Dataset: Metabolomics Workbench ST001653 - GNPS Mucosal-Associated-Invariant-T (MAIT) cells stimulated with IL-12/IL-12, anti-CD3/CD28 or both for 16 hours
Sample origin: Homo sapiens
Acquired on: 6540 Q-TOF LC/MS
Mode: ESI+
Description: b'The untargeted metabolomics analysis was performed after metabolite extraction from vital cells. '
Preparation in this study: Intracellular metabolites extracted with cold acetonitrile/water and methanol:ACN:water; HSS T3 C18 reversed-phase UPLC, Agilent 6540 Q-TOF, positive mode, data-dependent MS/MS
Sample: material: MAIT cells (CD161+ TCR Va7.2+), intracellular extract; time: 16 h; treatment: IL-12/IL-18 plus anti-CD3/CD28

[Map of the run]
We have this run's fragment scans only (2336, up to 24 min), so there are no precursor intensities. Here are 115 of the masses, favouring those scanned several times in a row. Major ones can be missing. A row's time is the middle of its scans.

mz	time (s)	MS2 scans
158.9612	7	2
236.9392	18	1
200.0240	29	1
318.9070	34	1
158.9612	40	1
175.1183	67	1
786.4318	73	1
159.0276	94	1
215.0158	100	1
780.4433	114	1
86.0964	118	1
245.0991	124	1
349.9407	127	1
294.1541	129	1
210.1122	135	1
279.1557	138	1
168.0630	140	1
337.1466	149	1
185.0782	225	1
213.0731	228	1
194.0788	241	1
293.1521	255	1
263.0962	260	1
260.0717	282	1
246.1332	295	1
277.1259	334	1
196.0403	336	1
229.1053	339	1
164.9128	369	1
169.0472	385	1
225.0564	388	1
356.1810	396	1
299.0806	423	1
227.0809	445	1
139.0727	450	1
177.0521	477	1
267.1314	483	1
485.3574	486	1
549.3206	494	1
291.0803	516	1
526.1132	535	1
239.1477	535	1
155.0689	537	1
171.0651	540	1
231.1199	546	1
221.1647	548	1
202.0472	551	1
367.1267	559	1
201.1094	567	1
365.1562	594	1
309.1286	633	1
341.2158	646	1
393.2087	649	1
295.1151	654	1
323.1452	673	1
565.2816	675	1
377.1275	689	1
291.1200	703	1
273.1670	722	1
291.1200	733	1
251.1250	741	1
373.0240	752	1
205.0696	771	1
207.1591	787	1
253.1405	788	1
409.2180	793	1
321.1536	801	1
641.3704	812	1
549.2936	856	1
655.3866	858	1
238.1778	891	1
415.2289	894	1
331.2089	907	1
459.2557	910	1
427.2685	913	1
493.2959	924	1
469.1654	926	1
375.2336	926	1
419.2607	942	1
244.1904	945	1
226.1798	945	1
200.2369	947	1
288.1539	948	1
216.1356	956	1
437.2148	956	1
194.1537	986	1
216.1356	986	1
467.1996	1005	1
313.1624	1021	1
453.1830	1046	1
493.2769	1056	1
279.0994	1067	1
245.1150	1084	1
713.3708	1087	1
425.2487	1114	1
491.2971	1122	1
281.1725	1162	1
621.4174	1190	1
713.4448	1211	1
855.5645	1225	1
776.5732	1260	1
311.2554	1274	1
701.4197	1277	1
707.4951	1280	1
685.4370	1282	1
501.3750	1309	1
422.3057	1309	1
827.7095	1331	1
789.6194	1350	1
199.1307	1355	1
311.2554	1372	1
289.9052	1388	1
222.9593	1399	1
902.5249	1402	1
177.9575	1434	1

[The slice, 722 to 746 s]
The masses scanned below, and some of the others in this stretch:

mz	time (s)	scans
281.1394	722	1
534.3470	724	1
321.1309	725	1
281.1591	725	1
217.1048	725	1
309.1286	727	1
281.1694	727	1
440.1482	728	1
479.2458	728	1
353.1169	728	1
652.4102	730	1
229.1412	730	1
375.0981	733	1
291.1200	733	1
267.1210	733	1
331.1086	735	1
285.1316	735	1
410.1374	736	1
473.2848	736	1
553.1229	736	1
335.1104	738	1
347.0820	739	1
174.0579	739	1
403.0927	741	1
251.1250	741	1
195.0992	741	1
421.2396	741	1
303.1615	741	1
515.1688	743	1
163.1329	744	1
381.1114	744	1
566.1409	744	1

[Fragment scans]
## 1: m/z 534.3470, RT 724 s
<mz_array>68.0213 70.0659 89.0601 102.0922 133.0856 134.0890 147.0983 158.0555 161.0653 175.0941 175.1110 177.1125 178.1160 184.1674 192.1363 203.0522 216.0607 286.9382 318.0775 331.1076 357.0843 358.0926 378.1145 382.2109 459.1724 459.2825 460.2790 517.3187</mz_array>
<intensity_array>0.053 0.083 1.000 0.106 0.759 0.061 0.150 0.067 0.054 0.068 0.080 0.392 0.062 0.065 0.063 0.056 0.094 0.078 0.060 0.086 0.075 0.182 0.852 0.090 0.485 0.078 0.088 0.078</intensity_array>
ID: Ion C23H52NO12+, likely [M+NH4]+ of C23H48O12; structure open. Estimated probability 0.75.
Peak formulas, by exact mass:
89.0601: C4H9O2+
133.0856: C6H13O3+
175.1110: C12H15O+
177.1125: C8H17O4+
517.3187: C23H49O12+ loss of NH3

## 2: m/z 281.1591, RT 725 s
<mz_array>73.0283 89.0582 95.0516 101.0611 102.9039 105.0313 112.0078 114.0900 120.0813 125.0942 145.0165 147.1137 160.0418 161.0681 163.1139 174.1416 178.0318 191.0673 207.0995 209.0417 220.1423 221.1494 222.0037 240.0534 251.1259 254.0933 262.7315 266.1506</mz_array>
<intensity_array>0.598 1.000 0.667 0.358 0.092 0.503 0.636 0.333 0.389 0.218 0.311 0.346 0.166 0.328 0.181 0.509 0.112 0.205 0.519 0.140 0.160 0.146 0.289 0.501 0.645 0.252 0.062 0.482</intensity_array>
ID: Low-mass fragments fit 73.0283 C3H5O2+.

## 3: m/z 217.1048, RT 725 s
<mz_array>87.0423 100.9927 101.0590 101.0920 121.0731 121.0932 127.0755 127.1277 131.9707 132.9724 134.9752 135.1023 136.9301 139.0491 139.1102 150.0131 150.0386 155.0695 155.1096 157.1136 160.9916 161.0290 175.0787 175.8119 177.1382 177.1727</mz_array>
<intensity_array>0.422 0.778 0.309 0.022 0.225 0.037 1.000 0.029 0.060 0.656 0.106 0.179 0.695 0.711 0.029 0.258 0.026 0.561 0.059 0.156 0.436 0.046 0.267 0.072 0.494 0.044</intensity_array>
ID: Low-mass fragments fit 135.1023 C6H15O3+.

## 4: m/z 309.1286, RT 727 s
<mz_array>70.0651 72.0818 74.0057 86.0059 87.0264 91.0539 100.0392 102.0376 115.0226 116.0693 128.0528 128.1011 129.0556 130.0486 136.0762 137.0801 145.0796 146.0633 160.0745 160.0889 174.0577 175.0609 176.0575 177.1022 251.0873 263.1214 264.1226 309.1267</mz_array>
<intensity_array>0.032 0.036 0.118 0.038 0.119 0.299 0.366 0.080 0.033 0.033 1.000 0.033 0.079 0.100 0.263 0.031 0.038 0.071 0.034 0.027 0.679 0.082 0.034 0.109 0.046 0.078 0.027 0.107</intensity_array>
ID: [M+H]+ of C15H20N2O3S, probably benzylpenilloic acid, CC1(C)SC(CNC(=O)Cc2ccccc2)NC1C(=O)O. Estimated probability 0.77. Class: Carboxylic acids and derivatives.
Peak formulas, by exact mass:
74.0057: C2H4NS+
87.0264: C4H7S+
91.0539: C7H7+ benzyl/tropylium
100.0392: C4H6NO2+
102.0376: C4H8NS+
128.0528: C6H10NS+
136.0762: C8H10NO+ (piece *NC(=O)Cc1ccccc1)
146.0633: C6H12NOS+
174.0577: C7H12NO2S+ (piece *CC1NC(C(=O)O)C(C)(C)S1)
177.1022: C10H13N2O+
263.1214: C14H19N2OS+ loss of CH2O2
309.1267: C15H21N2O3S+ (precursor)
Structure candidates for C15H20N2O3S [M+H]+, most likely first:
benzylpenilloic acid, CC1(C)SC(CNC(=O)Cc2ccccc2)NC1C(=O)O: 0.77
not listed: 0.23

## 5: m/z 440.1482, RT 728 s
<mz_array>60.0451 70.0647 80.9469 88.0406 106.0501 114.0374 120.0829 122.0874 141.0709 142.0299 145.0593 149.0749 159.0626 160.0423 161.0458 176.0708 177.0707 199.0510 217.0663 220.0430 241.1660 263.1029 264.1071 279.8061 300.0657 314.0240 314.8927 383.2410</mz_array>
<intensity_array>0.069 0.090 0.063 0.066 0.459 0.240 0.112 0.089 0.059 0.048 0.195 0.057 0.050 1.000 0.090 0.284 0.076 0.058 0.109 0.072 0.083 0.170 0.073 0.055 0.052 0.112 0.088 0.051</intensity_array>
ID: Ion formula probably C19H26N3O7S+. Estimated probability 0.62.
Peak formulas, by exact mass:
60.0451: C2H6NO+
70.0647: C4H8N+
106.0501: C3H8NO3+
114.0374: C5H8NS+
149.0749: C5H13N2OS+
160.0423: C6H10NO2S+
176.0708: C10H10NO2+
177.0707: C14H9+
217.0663: C11H11N3S+•
220.0430: C11H10NO2S+
263.1029: C13H15N2O4+
300.0657: C11H14N3O5S+
314.0240: C16H10O5S+•
Structure candidates for C19H25N3O7S [M+H]+, most likely first:
CC1(C)SC(C(NC(=O)Cc2ccccc2)C(=O)NC(CO)C(=O)O)NC1C(=O)O (in silico): 0.11
CC1(C)SC(C(N=C(O)Cc2ccccc2)C(=O)OCC(N)C(=O)O)NC1C(=O)O: 0.05
not listed: 0.84

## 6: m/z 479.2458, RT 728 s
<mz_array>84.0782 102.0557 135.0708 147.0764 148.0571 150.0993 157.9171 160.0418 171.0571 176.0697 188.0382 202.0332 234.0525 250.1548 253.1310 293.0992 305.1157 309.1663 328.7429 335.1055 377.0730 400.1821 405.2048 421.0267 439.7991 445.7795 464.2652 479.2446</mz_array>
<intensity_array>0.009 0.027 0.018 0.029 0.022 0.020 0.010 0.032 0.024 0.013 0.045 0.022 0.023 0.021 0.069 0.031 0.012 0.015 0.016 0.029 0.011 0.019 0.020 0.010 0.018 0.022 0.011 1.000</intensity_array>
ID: Low-mass fragments fit 147.0764 C5H11N2O3+, 102.0557 C4H8NO2+.

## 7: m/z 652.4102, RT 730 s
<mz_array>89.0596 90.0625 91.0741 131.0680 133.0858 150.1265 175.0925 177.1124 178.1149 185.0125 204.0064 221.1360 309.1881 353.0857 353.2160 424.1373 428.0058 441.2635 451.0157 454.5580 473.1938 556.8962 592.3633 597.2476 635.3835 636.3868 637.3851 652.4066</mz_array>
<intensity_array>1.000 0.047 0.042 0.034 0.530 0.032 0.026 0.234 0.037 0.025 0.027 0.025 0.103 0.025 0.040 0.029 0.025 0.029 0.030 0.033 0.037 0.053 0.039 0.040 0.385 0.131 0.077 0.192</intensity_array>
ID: [M+NH4]+ of C28H58O15, probably HO-PEG14-OH, OCCOCCOCCOCCOCCOCCOCCOCCOCCOCCOCCOCCOCCOCCO. A better scan would help confirm this. Estimated probability 0.78.
Peak formulas, by exact mass:
89.0596: C4H9O2+ (piece *CCOCCO)
133.0858: C6H13O3+ (piece *CCOCCOCCO)
177.1124: C8H17O4+ (piece *CCOCCOCCOCCO)
353.2160: C16H33O8+ (piece *CCOCCOCCOCCOCCOCCOCCOCCO)
635.3835: C28H59O15+ loss of NH3
652.4066: C28H62NO15+ (precursor)
Structure candidates for C28H58O15 [M+NH4]+, most likely first:
HO-PEG14-OH, OCCOCCOCCOCCOCCOCCOCCOCCOCCOCCOCCOCCOCCOCCO: 0.78
not listed: 0.22

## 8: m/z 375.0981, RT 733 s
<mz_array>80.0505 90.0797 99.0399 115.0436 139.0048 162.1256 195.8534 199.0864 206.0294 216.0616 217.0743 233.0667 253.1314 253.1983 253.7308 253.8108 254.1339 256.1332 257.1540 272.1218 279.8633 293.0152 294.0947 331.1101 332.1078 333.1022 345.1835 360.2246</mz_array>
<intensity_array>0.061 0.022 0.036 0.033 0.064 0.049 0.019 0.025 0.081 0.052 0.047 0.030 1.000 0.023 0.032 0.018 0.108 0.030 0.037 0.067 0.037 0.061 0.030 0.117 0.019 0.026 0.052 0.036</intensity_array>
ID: Ion C16H20N2NaO5S+, likely [M+Na]+ of C16H20N2O5S; structure open. Another ion of the same compound would help confirm this. Estimated probability 0.75.
Peak formulas, by exact mass:
253.1314: C14H18N2NaO+
331.1101: C15H20N2NaO3S+ loss of CO2

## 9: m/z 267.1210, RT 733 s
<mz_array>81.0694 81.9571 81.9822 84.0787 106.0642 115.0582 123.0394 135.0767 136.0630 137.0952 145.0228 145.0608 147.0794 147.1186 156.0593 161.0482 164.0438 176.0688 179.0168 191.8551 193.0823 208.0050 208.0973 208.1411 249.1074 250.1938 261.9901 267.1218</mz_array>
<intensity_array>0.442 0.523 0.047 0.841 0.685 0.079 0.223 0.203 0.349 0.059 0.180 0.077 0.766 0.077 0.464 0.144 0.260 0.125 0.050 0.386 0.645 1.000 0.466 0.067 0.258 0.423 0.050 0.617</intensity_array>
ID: Low-mass fragments fit 145.0608 C5H9N2O3+, 106.0642 C7H8N+, 81.0694 C6H9+.

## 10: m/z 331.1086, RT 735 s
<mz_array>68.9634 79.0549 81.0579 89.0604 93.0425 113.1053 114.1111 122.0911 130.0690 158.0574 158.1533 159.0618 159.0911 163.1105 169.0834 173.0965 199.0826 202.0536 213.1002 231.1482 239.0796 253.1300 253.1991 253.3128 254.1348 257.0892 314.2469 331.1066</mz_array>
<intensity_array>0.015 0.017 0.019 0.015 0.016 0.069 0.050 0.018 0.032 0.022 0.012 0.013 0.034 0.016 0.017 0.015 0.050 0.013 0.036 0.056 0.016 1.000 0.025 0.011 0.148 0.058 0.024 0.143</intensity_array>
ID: [M+Na]+ of C15H20N2O3S; best candidate, uncertain: benzylpenilloic acid, CC1(C)SC(CNC(=O)Cc2ccccc2)NC1C(=O)O. Another ion of the same compound would help confirm this. Estimated probability 0.64.
Peak formulas, by exact mass:
231.1482: C14H19N2O+ loss of CHNaO2S
253.1300: C14H18N2NaO+ loss of CH2O2S
257.0892: C12H14N2NaO3+ loss of C3H6S
331.1066: C15H20N2NaO3S+ (precursor)

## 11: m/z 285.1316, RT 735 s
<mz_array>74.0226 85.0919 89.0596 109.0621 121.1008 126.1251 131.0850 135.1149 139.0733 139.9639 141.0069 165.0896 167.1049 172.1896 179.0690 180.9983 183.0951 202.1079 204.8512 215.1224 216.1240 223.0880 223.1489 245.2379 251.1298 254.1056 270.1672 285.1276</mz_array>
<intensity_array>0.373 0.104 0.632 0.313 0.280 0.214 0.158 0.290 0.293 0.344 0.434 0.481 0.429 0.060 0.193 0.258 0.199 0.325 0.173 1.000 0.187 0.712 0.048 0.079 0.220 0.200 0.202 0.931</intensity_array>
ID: Neutral losses: C6H10O4 to 139.0733. Low-mass fragments fit 131.0850 C10H11+, 121.1008 C9H13+, 89.0596 C4H9O2+.

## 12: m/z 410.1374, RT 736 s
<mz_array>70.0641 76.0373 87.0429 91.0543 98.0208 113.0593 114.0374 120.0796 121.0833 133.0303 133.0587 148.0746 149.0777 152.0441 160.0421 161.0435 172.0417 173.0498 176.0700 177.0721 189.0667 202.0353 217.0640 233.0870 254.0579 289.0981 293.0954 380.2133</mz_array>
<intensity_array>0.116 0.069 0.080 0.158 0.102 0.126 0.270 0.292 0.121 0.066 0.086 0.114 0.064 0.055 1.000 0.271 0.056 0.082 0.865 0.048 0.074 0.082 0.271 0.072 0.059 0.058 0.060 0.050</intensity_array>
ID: Ion C18H24N3O6S+, likely [M+H]+ of C18H23N3O6S; structure open. Estimated probability 0.83.
Peak formulas, by exact mass:
70.0641: C4H8N+
91.0543: C7H7+
113.0593: C6H9O2+
114.0374: C5H8NS+
148.0746: C9H10NO+
160.0421: C6H10NO2S+
172.0417: C7H10NO2S+
176.0700: C10H10NO2+
189.0667: C10H9N2O2+
202.0353: C7H8NO6+
254.0579: C10H12N3O3S+
293.0954: C14H17N2O3S+
Structure candidates for C18H23N3O6S [M+H]+, most likely first:
CC1(C)SC(C(NC(=O)Cc2ccccc2)C(=O)NCC(=O)O)NC1C(=O)O (in silico): 0.13
not listed: 0.87

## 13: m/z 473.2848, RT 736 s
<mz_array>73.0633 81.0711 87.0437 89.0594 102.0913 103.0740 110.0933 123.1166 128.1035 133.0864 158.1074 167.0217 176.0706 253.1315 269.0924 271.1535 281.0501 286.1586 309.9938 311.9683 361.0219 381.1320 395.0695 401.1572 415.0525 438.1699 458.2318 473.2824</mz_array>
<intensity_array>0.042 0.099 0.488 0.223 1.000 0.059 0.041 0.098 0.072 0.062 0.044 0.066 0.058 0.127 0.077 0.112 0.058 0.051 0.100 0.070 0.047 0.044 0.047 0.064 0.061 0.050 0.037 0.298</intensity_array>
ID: Low-mass fragments fit 133.0864 C6H13O3+, 123.1166 C9H15+, 89.0594 C4H9O2+, 87.0437 C4H7O2+. Candidate ion formulas, none certain: C23H41N2O8+ 0.20.

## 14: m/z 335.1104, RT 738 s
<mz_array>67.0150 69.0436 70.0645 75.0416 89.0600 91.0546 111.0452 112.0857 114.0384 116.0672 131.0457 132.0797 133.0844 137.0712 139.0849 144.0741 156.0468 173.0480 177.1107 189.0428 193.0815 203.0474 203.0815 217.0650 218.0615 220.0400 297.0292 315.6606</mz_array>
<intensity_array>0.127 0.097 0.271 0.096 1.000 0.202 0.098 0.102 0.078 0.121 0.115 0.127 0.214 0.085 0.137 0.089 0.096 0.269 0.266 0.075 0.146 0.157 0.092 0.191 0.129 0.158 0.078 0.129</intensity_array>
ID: Low-mass fragments fit 137.0712 C7H9N2O+, 91.0546 C7H7+, 89.0600 C4H9O2+, 70.0645 C4H8N+.

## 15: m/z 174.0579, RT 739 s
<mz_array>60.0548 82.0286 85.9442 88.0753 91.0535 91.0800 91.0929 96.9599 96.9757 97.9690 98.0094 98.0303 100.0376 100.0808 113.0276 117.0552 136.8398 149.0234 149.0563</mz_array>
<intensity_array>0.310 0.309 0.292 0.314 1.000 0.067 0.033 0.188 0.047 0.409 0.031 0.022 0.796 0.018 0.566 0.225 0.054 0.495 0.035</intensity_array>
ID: Low-mass fragments fit 88.0753 C4H10NO+, 82.0286 C4H4NO+.

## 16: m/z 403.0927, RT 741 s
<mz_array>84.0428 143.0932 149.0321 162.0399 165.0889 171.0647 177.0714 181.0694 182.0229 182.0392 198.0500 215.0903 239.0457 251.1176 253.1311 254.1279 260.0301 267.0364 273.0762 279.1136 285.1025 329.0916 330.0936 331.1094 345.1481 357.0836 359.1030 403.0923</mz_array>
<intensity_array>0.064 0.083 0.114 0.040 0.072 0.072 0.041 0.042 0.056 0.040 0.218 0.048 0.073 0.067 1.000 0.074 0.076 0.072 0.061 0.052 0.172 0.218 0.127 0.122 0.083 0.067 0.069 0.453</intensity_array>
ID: Ion formula probably C17H20N2NaO6S+. Another ion of the same compound would help confirm this. Estimated probability 0.54.
Peak formulas, by exact mass:
84.0428: C2H7NNaO+
149.0321: C5H6N2NaO2+
165.0889: C8H14NaO2+
171.0647: C8H11O4+
177.0714: C9H14NaS+
215.0903: C10H15O5+
253.1311: C14H18N2NaO+
267.0364: C12H8N2NaO4+
285.1025: C14H18N2NaOS+
329.0916: C15H18N2NaO3S+ loss of C2H2O3
330.0936: C15H17NNaO6+ loss of C2H3NS
359.1030: C16H20N2NaO4S+ loss of CO2
403.0923: C17H20N2NaO6S+ (precursor)

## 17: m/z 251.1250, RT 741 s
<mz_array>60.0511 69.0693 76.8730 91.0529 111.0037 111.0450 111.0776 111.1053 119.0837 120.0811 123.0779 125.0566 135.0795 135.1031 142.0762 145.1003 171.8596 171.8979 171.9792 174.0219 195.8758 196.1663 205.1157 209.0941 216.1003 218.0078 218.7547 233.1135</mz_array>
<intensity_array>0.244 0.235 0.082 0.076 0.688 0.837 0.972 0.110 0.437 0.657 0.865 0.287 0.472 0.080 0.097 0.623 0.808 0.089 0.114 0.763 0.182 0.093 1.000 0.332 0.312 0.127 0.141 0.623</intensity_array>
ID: Neutral losses: H2O to 233.1135, C5H8O4 to 119.0837. Low-mass fragments fit 145.1003 C11H13+, 69.0693 C5H9+.

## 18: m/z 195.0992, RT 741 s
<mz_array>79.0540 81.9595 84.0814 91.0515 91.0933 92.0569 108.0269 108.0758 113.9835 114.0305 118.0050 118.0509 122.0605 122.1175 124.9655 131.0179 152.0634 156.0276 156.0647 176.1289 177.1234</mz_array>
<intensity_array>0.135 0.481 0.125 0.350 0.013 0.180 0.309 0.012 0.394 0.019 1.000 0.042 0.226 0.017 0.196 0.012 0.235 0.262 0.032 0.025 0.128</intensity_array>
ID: Low-mass fragments fit 122.0605 C7H8NO+.

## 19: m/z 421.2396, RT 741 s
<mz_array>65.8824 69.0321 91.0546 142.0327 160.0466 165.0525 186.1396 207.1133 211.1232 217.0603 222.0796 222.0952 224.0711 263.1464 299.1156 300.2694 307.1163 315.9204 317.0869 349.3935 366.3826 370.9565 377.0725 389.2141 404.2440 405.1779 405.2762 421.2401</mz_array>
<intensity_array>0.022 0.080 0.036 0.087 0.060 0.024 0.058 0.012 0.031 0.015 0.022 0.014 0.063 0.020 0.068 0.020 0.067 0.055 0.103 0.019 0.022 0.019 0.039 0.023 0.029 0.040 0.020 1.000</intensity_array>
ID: Ion formula probably C18H38NaO9+. Another ion of the same compound would help confirm this.

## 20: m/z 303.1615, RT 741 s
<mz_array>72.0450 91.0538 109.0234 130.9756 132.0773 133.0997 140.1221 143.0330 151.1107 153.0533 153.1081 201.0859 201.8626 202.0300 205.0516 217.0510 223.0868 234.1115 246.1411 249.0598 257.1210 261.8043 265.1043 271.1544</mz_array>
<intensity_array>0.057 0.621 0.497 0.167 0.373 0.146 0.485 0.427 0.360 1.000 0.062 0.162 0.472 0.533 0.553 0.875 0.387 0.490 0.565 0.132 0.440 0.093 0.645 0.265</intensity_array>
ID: Neutral losses: C2H6O to 257.1210. Low-mass fragments fit 91.0538 C7H7+, 72.0450 C3H6NO+.

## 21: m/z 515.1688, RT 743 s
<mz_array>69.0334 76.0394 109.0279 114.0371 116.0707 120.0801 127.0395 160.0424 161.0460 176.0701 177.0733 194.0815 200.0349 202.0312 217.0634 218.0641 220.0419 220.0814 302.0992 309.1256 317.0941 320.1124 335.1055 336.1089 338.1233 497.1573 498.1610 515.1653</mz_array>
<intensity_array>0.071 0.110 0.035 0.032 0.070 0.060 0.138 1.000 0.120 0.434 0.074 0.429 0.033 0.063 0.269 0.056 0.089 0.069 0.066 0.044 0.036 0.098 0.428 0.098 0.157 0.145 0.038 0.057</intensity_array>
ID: Neutral losses: H2O to 497.1573, C6H12O6 to 335.1055. Low-mass fragments fit 127.0395 C6H7O3+, 120.0801 C8H10N+, 116.0707 C5H10NO2+, 76.0394 C2H6NO2+. Candidate ion formulas, none certain: C22H31N2O10S+ 0.22.

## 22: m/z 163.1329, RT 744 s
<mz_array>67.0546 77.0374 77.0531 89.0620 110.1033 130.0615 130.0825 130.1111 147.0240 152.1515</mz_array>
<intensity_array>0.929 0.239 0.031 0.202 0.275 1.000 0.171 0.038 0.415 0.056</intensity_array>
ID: Ion formula probably C8H19O3+. Some main peaks are unassigned, so the spectrum may be mixed.

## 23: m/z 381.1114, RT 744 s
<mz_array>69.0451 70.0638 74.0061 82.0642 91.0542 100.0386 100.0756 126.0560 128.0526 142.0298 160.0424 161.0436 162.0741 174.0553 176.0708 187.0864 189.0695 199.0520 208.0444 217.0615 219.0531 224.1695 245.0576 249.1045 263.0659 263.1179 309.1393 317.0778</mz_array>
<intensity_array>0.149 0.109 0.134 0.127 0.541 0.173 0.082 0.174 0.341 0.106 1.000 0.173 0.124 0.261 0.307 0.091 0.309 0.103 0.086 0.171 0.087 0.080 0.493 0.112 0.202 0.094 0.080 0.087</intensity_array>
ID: Ion formula probably C17H21N2O6S+. A better scan would help confirm this. Estimated probability 0.68.
Peak formulas, by exact mass:
69.0451: C3H5N2+
74.0061: C2H4NS+
82.0642: C5H8N+
91.0542: C7H7+
100.0386: C4H6NO2+
100.0756: C5H10NO+
128.0526: C6H10NS+
160.0424: C6H10NO2S+
174.0553: C10H8NO2+
176.0708: C10H10NO2+
187.0864: C11H11N2O+
217.0615: C11H9N2O3+
245.0576: C9H13N2O4S+
249.1045: C13H17N2OS+
263.0659: C12H11N2O5+
317.0778: C15H13N2O6+

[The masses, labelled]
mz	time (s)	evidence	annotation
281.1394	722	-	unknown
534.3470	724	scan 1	probably C23H48O12 [M+NH4]+
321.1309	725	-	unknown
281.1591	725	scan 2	unknown
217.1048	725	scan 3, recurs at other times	unknown (perhaps background, or a peak's tail)
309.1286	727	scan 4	likely benzylpenilloic acid, C15H20N2O3S [M+H]+
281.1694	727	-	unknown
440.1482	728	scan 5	tentatively C19H26N3O7S+
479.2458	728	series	probably a PEG-type polymer or detergent, in a series 44.026 Da apart in neutral mass
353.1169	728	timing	probably [M+H]+ of the molecule that gives 375.0981 (C16H20N2O5S)
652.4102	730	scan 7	likely HO-PEG14-OH, C28H58O15 [M+NH4]+, usually a lab contaminant
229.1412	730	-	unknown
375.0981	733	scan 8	probably C16H20N2O5S [M+Na]+
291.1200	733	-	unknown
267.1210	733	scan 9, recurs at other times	unknown (perhaps background, or a peak's tail)
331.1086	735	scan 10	tentatively benzylpenilloic acid, C15H20N2O3S [M+Na]+
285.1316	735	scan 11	unknown
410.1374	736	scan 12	probably C18H23N3O6S [M+H]+
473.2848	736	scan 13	unknown
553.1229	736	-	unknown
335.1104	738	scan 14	unknown
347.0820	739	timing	probably [M+K]+ of the molecule that gives 331.1086 (tentatively benzylpenilloic acid)
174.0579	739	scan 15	unknown
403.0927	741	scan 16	tentatively C17H20N2NaO6S+
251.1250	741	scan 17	unknown
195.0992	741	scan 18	unknown
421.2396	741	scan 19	tentatively C18H38NaO9+, in a PEG-type series, so probably a contaminant
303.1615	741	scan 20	unknown
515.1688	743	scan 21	unknown
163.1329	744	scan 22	tentatively C8H19O3+ (the spectrum may be mixed)
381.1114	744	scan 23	tentatively C17H21N2O6S+
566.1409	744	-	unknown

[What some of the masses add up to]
- At 733 s, 2 masses probably come from one molecule, C16H20N2O5S: 375.0981 [M+Na]+ and 353.1169 [M+H]+.
- At 735 s, 2 masses probably come from one molecule, tentatively benzylpenilloic acid (C15H20N2O3S): 331.1086 [M+Na]+ and 347.0820 [M+K]+.